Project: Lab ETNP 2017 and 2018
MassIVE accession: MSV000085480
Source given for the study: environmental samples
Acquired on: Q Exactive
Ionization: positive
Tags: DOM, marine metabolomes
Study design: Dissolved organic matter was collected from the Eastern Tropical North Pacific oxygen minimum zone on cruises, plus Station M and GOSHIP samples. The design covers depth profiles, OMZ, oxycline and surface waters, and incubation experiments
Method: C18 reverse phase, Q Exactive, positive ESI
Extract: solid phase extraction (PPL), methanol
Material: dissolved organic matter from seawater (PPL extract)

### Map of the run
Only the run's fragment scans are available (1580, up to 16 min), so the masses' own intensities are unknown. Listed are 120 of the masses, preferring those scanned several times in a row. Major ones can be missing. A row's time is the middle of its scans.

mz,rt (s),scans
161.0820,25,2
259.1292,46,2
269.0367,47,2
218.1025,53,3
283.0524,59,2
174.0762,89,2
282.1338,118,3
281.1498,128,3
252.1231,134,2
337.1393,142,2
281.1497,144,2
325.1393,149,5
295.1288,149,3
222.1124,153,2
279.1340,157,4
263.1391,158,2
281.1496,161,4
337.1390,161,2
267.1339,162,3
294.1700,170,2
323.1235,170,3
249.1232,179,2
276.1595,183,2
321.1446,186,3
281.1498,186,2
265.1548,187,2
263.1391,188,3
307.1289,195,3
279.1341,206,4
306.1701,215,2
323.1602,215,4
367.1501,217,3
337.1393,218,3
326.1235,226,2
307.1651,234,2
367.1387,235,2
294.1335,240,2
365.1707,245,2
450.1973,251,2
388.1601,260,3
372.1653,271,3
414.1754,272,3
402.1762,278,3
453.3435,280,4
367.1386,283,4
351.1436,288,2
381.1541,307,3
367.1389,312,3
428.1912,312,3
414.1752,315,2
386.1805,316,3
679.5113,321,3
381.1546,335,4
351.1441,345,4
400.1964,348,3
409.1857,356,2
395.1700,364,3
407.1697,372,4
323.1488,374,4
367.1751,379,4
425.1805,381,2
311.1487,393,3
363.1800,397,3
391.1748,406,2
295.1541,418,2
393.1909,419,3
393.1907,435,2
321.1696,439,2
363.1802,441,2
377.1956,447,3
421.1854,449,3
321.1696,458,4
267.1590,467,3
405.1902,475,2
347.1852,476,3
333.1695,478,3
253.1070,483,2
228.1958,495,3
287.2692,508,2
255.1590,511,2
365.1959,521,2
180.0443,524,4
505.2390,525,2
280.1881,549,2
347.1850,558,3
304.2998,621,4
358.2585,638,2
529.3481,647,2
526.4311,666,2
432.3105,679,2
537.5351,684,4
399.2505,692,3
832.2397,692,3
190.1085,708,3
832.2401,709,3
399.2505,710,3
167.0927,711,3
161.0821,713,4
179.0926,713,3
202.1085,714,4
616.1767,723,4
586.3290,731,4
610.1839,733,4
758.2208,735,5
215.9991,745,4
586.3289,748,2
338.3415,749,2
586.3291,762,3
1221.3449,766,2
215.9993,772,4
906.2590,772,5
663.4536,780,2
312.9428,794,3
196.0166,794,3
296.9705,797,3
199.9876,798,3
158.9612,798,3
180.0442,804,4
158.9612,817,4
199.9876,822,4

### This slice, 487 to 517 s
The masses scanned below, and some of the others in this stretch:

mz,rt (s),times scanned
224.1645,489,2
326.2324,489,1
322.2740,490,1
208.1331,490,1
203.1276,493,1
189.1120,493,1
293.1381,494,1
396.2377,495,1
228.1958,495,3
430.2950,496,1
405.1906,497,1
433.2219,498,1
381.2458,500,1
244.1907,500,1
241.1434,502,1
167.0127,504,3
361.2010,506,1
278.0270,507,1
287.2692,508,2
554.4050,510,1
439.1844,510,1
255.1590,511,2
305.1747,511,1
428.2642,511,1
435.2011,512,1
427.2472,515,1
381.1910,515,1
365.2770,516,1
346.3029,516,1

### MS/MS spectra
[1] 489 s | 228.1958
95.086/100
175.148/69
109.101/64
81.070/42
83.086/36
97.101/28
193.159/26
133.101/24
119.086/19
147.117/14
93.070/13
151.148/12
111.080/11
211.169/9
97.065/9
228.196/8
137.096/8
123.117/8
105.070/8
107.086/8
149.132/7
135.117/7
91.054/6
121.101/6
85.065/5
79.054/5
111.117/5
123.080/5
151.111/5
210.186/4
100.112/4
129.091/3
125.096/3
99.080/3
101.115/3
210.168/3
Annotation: Composition C13H26NO2+; not identified further. Likely class: Fatty Acyls.
Peak formulas, by exact mass:
  m/z 228.196 C13H26NO2+ (precursor)
  m/z 211.169 C13H23O2+ (loss of NH3)
  m/z 210.186 C13H24NO+ (loss of H2O)
  m/z 193.159 C13H21O+ (loss of H2O + NH3)
  m/z 175.148 C13H19+ (loss of 2 H2O + NH3)
  m/z 151.148 C11H19+ (loss of C2H7NO2)
  m/z 151.111 C10H15O+
  m/z 149.132 C11H17+
  m/z 147.117 C11H15+
  m/z 135.117 C10H15+
  m/z 133.101 C10H13+
  m/z 123.117 C9H15+
  m/z 123.080 C8H11O+
  m/z 121.101 C9H13+
  m/z 119.086 C9H11+
  m/z 111.117 C8H15+
  m/z 111.080 C7H11O+
  m/z 109.101 C8H13+
  m/z 107.086 C8H11+
  m/z 105.070 C8H9+
  m/z 97.101 C7H13+
  m/z 97.065 C6H9O+
  m/z 95.086 C7H11+
  m/z 93.070 C7H9+
  m/z 91.054 C7H7+
  m/z 85.065 C5H9O+
  m/z 83.086 C6H11+
  m/z 81.070 C6H9+
  m/z 79.054 C6H7+

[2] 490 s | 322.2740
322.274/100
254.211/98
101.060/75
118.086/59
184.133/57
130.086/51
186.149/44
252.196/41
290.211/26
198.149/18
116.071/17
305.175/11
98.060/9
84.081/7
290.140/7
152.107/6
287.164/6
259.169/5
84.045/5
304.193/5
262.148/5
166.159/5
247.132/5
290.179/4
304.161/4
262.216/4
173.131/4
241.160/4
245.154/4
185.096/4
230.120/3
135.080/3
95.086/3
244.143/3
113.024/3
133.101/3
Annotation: C20H36NO2+; most likely C20H35NO2 as [M+H]+. No structure assigned.
Peak formulas, by exact mass:
  m/z 322.274 C20H36NO2+ (precursor)
  m/z 262.216 C17H28NO+ (loss of C3H8O)
  m/z 254.211 C15H28NO2+ (loss of C5H8)
  m/z 252.196 C15H26NO2+ (loss of C5H10)
  m/z 198.149 C11H20NO2+
  m/z 186.149 C10H20NO2+
  m/z 184.133 C10H18NO2+
  m/z 166.159 C11H20N+
  m/z 152.107 C9H14NO+
  m/z 130.086 C6H12NO2+
  m/z 118.086 C5H12NO2+
  m/z 116.071 C5H10NO2+
  m/z 101.060 C5H9O2+
  m/z 98.060 C5H8NO+
  m/z 84.081 C5H10N+
  m/z 84.045 C4H6NO+

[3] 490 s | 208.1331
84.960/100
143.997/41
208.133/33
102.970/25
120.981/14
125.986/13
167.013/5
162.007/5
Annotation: Ion formula probably C12H18NO2+. Some main peaks are unassigned, so the spectrum may be mixed.

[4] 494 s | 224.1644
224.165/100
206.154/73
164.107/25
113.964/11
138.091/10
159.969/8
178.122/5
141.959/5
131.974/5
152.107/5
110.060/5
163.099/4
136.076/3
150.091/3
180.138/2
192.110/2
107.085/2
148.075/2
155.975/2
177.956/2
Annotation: C13H22NO2+; most likely C13H21NO2 as [M+H]+. No structure assigned.
Peak formulas, by exact mass:
  m/z 224.165 C13H22NO2+ (precursor)
  m/z 206.154 C13H20NO+ (loss of H2O)
  m/z 178.122 C11H16NO+ (loss of C2H6O)
  m/z 164.107 C10H14NO+ (loss of C3H8O)
  m/z 152.107 C9H14NO+ (loss of C4H8O)
  m/z 138.091 C8H12NO+ (loss of C5H10O)
  m/z 110.060 C6H8NO+

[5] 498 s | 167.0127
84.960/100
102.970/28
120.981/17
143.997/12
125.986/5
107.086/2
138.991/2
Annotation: Likely inorganic or metal-containing ion.

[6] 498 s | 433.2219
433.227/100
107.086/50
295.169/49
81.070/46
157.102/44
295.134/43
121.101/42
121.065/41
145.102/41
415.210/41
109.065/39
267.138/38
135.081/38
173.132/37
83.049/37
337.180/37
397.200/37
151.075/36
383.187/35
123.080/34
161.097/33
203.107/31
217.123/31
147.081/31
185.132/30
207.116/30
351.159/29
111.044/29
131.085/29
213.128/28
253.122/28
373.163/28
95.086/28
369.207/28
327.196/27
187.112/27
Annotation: C24H33O7+; most likely C24H32O7 as [M+H]+. No structure assigned.
Chance of each structure for C24H32O7 [M+H]+:
  0.12 Atranone T, CC1=CCC2=C(C(C)C)C(O)C(=O)OC2(C)CCC(C)=C2OC(=O)C3C2C1OC3(C)O
  0.12 Atranone F, CC(=O)OC1C(C)=CCC2C(C(C)C)=CC(=O)OC2(C)CCC(C)=C2OC(=O)CC21O
  0.76 something else
Peak formulas, by exact mass:
  m/z 433.227 C24H33O7+ (precursor)
  m/z 369.207 C23H29O4+ (loss of CH2O2 + H2O)
  m/z 351.159 C22H23O4+
  m/z 337.180 C22H25O3+
  m/z 327.196 C21H27O3+
  m/z 295.169 C20H23O2+
  m/z 267.138 C18H19O2+
  m/z 253.122 C17H17O2+
  m/z 217.123 C14H17O2+
  m/z 213.128 C15H17O+
  m/z 207.116 C16H15+
  m/z 203.107 C13H15O2+
  m/z 187.112 C13H15O+
  m/z 185.132 C14H17+
  m/z 173.132 C13H17+
  m/z 161.097 C11H13O+
  m/z 157.102 C12H13+
  m/z 151.075 C9H11O2+
  m/z 147.081 C10H11O+
  m/z 145.102 C11H13+
  m/z 135.081 C9H11O+
  m/z 131.085 C10H11+
  m/z 123.080 C8H11O+
  m/z 121.101 C9H13+
  m/z 121.065 C8H9O+
  m/z 111.044 C6H7O2+
  m/z 109.065 C7H9O+
  m/z 107.086 C8H11+
  m/z 95.086 C7H11+
  m/z 83.049 C5H7O+
  m/z 81.070 C6H9+

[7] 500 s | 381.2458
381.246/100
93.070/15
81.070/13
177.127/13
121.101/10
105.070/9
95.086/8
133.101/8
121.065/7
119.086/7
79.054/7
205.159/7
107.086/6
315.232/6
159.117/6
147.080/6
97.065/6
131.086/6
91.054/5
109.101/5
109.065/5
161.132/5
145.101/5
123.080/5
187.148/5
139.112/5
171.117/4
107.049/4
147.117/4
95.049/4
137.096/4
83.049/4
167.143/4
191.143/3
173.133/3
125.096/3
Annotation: Tentative formulas, best first: C22H37O3S+ 0.54. Under C22H37O3S+: assigned ions: 315.232 C21H31O2+, 205.159 C14H21O+, 191.143 C13H19O+, 187.148 C14H19+, 177.127 C12H17O+, 173.133 C13H17+, 171.117 C13H15+, 167.143 C11H19O+, 161.132 C12H17+, 159.117 C12H15+, 147.117 C11H15+, 147.080 C10H11O+, 145.101 C11H13+, 139.112 C9H15O+, 137.096 C9H13O+, 133.101 C10H13+, 131.086 C10H11+, 125.096 C8H13O+, 123.080 C8H11O+, 121.101 C9H13+, 121.065 C8H9O+, 119.086 C9H11+, 109.101 C8H13+, 109.065 C7H9O+, 107.086 C8H11+, 107.049 C7H7O+, 105.070 C8H9+, 97.065 C6H9O+, 95.086 C7H11+, 95.049 C6H7O+, 93.070 C7H9+, 91.054 C7H7+, 83.049 C5H7O+, 81.070 C6H9+, 79.054 C6H7+. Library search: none.

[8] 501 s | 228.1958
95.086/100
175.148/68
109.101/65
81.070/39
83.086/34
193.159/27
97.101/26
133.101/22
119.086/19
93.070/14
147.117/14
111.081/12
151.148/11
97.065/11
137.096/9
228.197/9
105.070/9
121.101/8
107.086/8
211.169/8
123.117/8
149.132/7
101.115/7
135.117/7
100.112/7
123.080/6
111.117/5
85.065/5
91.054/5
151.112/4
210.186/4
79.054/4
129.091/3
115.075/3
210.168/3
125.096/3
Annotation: Composition C13H26NO2+; not identified further. Likely class: Fatty Acyls.
Peak formulas, by exact mass:
  m/z 228.197 C13H26NO2+ (precursor)
  m/z 211.169 C13H23O2+ (loss of NH3)
  m/z 210.186 C13H24NO+ (loss of H2O)
  m/z 193.159 C13H21O+ (loss of H2O + NH3)
  m/z 175.148 C13H19+ (loss of 2 H2O + NH3)
  m/z 151.148 C11H19+ (loss of C2H7NO2)
  m/z 151.112 C10H15O+
  m/z 149.132 C11H17+
  m/z 147.117 C11H15+
  m/z 135.117 C10H15+
  m/z 133.101 C10H13+
  m/z 123.117 C9H15+
  m/z 123.080 C8H11O+
  m/z 121.101 C9H13+
  m/z 119.086 C9H11+
  m/z 111.117 C8H15+
  m/z 111.081 C7H11O+
  m/z 109.101 C8H13+
  m/z 107.086 C8H11+
  m/z 105.070 C8H9+
  m/z 100.112 C6H14N+
  m/z 97.101 C7H13+
  m/z 97.065 C6H9O+
  m/z 95.086 C7H11+
  m/z 93.070 C7H9+
  m/z 91.054 C7H7+
  m/z 85.065 C5H9O+
  m/z 83.086 C6H11+
  m/z 81.070 C6H9+

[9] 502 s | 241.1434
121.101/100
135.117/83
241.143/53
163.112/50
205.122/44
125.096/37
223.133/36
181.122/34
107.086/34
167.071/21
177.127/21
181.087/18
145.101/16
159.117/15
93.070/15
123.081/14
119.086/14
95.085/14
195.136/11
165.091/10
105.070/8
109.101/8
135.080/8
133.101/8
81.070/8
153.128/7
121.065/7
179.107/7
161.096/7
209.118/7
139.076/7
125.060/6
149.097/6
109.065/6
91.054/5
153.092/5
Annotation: C13H21O4+; most likely C13H20O4 as [M+H]+. No structure assigned.
Peak formulas, by exact mass:
  m/z 241.143 C13H21O4+ (precursor)
  m/z 223.133 C13H19O3+ (loss of H2O)
  m/z 209.118 C12H17O3+ (loss of CH4O)
  m/z 205.122 C13H17O2+ (loss of 2 H2O)
  m/z 181.122 C11H17O2+ (loss of C2H4O2)
  m/z 181.087 C10H13O3+ (loss of C3H8O)
  m/z 179.107 C11H15O2+ (loss of C2H6O2)
  m/z 177.127 C12H17O+ (loss of CH2O2 + H2O)
  m/z 167.071 C9H11O3+ (loss of C4H10O)
  m/z 165.091 C10H13O2+ (loss of C3H8O2)
  m/z 163.112 C11H15O+ (loss of C2H6O3)
  m/z 161.096 C11H13O+
  m/z 159.117 C12H15+
  m/z 153.128 C10H17O+ (loss of C3H4O3)
  m/z 153.092 C9H13O2+ (loss of C4H8O2)
  m/z 149.097 C10H13O+ (loss of C3H8O3)
  m/z 145.101 C11H13+
  m/z 139.076 C8H11O2+
  m/z 135.117 C10H15+
  m/z 135.080 C9H11O+
  m/z 133.101 C10H13+
  m/z 125.096 C8H13O+
  m/z 125.060 C7H9O2+
  m/z 123.081 C8H11O+
  m/z 121.101 C9H13+
  m/z 121.065 C8H9O+
  m/z 119.086 C9H11+
  m/z 109.101 C8H13+
  m/z 109.065 C7H9O+
  m/z 107.086 C8H11+
  m/z 105.070 C8H9+
  m/z 95.085 C7H11+
  m/z 93.070 C7H9+
  m/z 91.054 C7H7+
  m/z 81.070 C6H9+

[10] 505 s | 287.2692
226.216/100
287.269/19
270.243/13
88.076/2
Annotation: C16H35N2O2+; most likely C16H34N2O2 as [M+H]+. No structure assigned.
Chance of each structure for C16H34N2O2 [M+H]+:
  0.23 N-[2-(2-hydroxyethylamino)ethyl]dodecanamide, CCCCCCCCCCCC(=O)NCCNCCO
  0.77 something else
Peak formulas, by exact mass:
  m/z 287.269 C16H35N2O2+ (precursor)
  m/z 270.243 C16H32NO2+ (loss of NH3)
  m/z 226.216 C14H28NO+ (loss of C2H7NO)

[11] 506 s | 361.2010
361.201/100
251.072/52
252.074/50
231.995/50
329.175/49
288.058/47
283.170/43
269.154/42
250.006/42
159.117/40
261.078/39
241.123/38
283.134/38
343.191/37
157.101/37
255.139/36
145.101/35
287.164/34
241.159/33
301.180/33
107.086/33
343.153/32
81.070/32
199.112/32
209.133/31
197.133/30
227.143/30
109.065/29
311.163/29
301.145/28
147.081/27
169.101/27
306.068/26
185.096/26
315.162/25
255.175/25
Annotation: Ion formula probably C21H29O5+.
Chance of each structure for C21H28O5 [M+H]+:
  0.10 sarcrassin E, COC(=O)C1=CC=C(C(C)C)CCC2=CCCC(C)(OC2=O)C(=O)CC1
  0.03 C=C1CC23CC1(C)CCC2C12CCC(O)C(C)(C(=O)O1)C2C3C(=O)OC
  0.87 something else
Peak formulas, by exact mass:
  m/z 361.201 C21H29O5+ (precursor)
  m/z 343.191 C21H27O4+ (loss of H2O)
  m/z 329.175 C20H25O4+ (loss of CH4O)
  m/z 311.163 C20H23O3+
  m/z 301.180 C19H25O3+ (loss of C2H4O2)
  m/z 287.164 C18H23O3+ (loss of C3H6O2)
  m/z 283.170 C19H23O2+ (loss of C2H6O3)
  m/z 269.154 C18H21O2+ (loss of C3H8O3)
  m/z 255.175 C18H23O+
  m/z 255.139 C17H19O2+
  m/z 241.159 C17H21O+
  m/z 241.123 C16H17O2+
  m/z 227.143 C16H19O+
  m/z 209.133 C16H17+
  m/z 199.112 C14H15O+
  m/z 197.133 C15H17+
  m/z 185.096 C13H13O+
  m/z 169.101 C13H13+
  m/z 159.117 C12H15+
  m/z 157.101 C12H13+
  m/z 147.081 C10H11O+
  m/z 145.101 C11H13+
  m/z 109.065 C7H9O+
  m/z 107.086 C8H11+
  m/z 81.070 C6H9+

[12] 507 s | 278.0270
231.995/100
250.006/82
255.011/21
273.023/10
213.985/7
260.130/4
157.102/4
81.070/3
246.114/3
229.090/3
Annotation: Likely metal adduct ion.

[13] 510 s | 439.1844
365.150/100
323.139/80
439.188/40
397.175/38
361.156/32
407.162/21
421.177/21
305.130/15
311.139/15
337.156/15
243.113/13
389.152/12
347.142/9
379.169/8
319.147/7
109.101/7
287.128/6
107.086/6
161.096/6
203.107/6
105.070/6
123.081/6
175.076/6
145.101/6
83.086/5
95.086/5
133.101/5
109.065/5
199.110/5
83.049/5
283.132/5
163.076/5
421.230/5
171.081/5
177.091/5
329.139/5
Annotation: C24H27N2O6+; most likely C24H26N2O6 as [M+H]+. No structure assigned.
Peak formulas, by exact mass:
  m/z 439.188 C24H27N2O6+ (precursor)
  m/z 421.177 C24H25N2O5+ (loss of H2O)
  m/z 397.175 C22H25N2O5+ (loss of C2H2O)
  m/z 365.150 C21H21N2O4+ (loss of C3H6O2)
  m/z 337.156 C20H21N2O3+
  m/z 329.139 C19H21O5+
  m/z 323.139 C19H19N2O3+
  m/z 311.139 C18H19N2O3+
  m/z 287.128 C17H19O4+
  m/z 243.113 C14H15N2O2+
  m/z 203.107 C13H15O2+
  m/z 177.091 C11H13O2+
  m/z 175.076 C11H11O2+
  m/z 171.081 C12H11O+
  m/z 163.076 C10H11O2+
  m/z 161.096 C11H13O+
  m/z 145.101 C11H13+
  m/z 133.101 C10H13+
  m/z 123.081 C8H11O+
  m/z 109.101 C8H13+
  m/z 109.065 C7H9O+
  m/z 107.086 C8H11+
  m/z 105.070 C8H9+
  m/z 95.086 C7H11+
  m/z 83.086 C6H11+
  m/z 83.049 C5H7O+

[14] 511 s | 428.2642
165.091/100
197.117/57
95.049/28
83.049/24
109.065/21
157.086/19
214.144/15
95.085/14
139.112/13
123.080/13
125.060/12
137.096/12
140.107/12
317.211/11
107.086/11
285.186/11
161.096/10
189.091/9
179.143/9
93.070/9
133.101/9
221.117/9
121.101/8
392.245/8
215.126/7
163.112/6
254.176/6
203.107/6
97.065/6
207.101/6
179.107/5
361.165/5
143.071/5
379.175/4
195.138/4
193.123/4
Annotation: C22H38NO7+; most likely C22H37NO7 as [M+H]+. No structure assigned.
Peak formulas, by exact mass:
  m/z 317.211 C20H29O3+
  m/z 285.186 C19H25O2+
  m/z 254.176 C14H24NO3+
  m/z 221.117 C13H17O3+
  m/z 214.144 C11H20NO3+
  m/z 207.101 C12H15O3+
  m/z 203.107 C13H15O2+
  m/z 197.117 C11H17O3+
  m/z 195.138 C12H19O2+
  m/z 193.123 C12H17O2+
  m/z 189.091 C12H13O2+
  m/z 179.143 C12H19O+
  m/z 179.107 C11H15O2+
  m/z 165.091 C10H13O2+
  m/z 163.112 C11H15O+
  m/z 161.096 C11H13O+
  m/z 157.086 C8H13O3+
  m/z 143.071 C7H11O3+
  m/z 140.107 C8H14NO+
  m/z 139.112 C9H15O+
  m/z 137.096 C9H13O+
  m/z 133.101 C10H13+
  m/z 125.060 C7H9O2+
  m/z 123.080 C8H11O+
  m/z 121.101 C9H13+
  m/z 109.065 C7H9O+
  m/z 107.086 C8H11+
  m/z 97.065 C6H9O+
  m/z 95.085 C7H11+
  m/z 95.049 C6H7O+
  m/z 93.070 C7H9+
  m/z 83.049 C5H7O+

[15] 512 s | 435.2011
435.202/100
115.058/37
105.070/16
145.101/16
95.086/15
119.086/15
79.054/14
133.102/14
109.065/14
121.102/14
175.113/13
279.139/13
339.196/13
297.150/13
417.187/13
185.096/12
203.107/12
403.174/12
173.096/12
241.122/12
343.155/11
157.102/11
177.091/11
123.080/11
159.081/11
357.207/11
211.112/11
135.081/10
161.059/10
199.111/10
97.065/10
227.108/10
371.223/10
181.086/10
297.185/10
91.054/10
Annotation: Ion formula probably C23H31O8+.
Peak formulas, by exact mass:
  m/z 435.202 C23H31O8+ (precursor)
  m/z 343.155 C20H23O5+ (loss of C3H8O3)
  m/z 339.196 C22H27O3+ (loss of CH4O5)
  m/z 297.185 C20H25O2+
  m/z 241.122 C16H17O2+
  m/z 211.112 C15H15O+
  m/z 203.107 C13H15O2+
  m/z 199.111 C14H15O+
  m/z 185.096 C13H13O+
  m/z 181.086 C10H13O3+
  m/z 177.091 C11H13O2+
  m/z 175.113 C12H15O+
  m/z 173.096 C12H13O+
  m/z 161.059 C10H9O2+
  m/z 159.081 C11H11O+
  m/z 157.102 C12H13+
  m/z 145.101 C11H13+
  m/z 135.081 C9H11O+
  m/z 133.102 C10H13+
  m/z 123.080 C8H11O+
  m/z 121.102 C9H13+
  m/z 119.086 C9H11+
  m/z 109.065 C7H9O+
  m/z 105.070 C8H9+
  m/z 97.065 C6H9O+
  m/z 95.086 C7H11+
  m/z 91.054 C7H7+
  m/z 79.054 C6H7+

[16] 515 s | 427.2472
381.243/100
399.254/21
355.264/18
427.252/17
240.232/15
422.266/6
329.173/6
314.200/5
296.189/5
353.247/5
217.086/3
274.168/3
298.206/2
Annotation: Precursor loses CO to 399.254, CH2O2 to 381.243. No formula scored well. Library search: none.

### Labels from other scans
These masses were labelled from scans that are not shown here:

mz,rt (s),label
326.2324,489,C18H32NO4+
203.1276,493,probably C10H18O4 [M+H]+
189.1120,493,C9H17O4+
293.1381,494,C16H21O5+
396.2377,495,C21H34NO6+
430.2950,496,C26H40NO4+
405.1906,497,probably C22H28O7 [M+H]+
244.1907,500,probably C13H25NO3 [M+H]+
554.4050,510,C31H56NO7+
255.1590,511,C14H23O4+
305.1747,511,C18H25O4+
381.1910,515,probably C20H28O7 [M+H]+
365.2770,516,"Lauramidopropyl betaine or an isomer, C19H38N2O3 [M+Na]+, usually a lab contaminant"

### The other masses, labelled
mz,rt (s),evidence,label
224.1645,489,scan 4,probably C13H21NO2 [M+H]+
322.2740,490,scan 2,probably C20H35NO2 [M+H]+
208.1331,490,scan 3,tentatively C12H18NO2+ (the spectrum may be mixed)
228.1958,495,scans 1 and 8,C13H26NO2+
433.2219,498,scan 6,probably C24H32O7 [M+H]+
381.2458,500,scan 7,not assigned
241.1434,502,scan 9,probably C13H20O4 [M+H]+
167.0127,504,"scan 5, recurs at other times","probably an inorganic or metal-containing ion (perhaps background, or a peak's tail)"
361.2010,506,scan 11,tentatively C21H29O5+
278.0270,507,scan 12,probably a metal adduct ion
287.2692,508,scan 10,probably C16H34N2O2 [M+H]+
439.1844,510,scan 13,probably C24H26N2O6 [M+H]+
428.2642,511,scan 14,probably C22H37NO7 [M+H]+
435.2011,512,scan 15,tentatively C23H31O8+
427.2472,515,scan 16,not assigned
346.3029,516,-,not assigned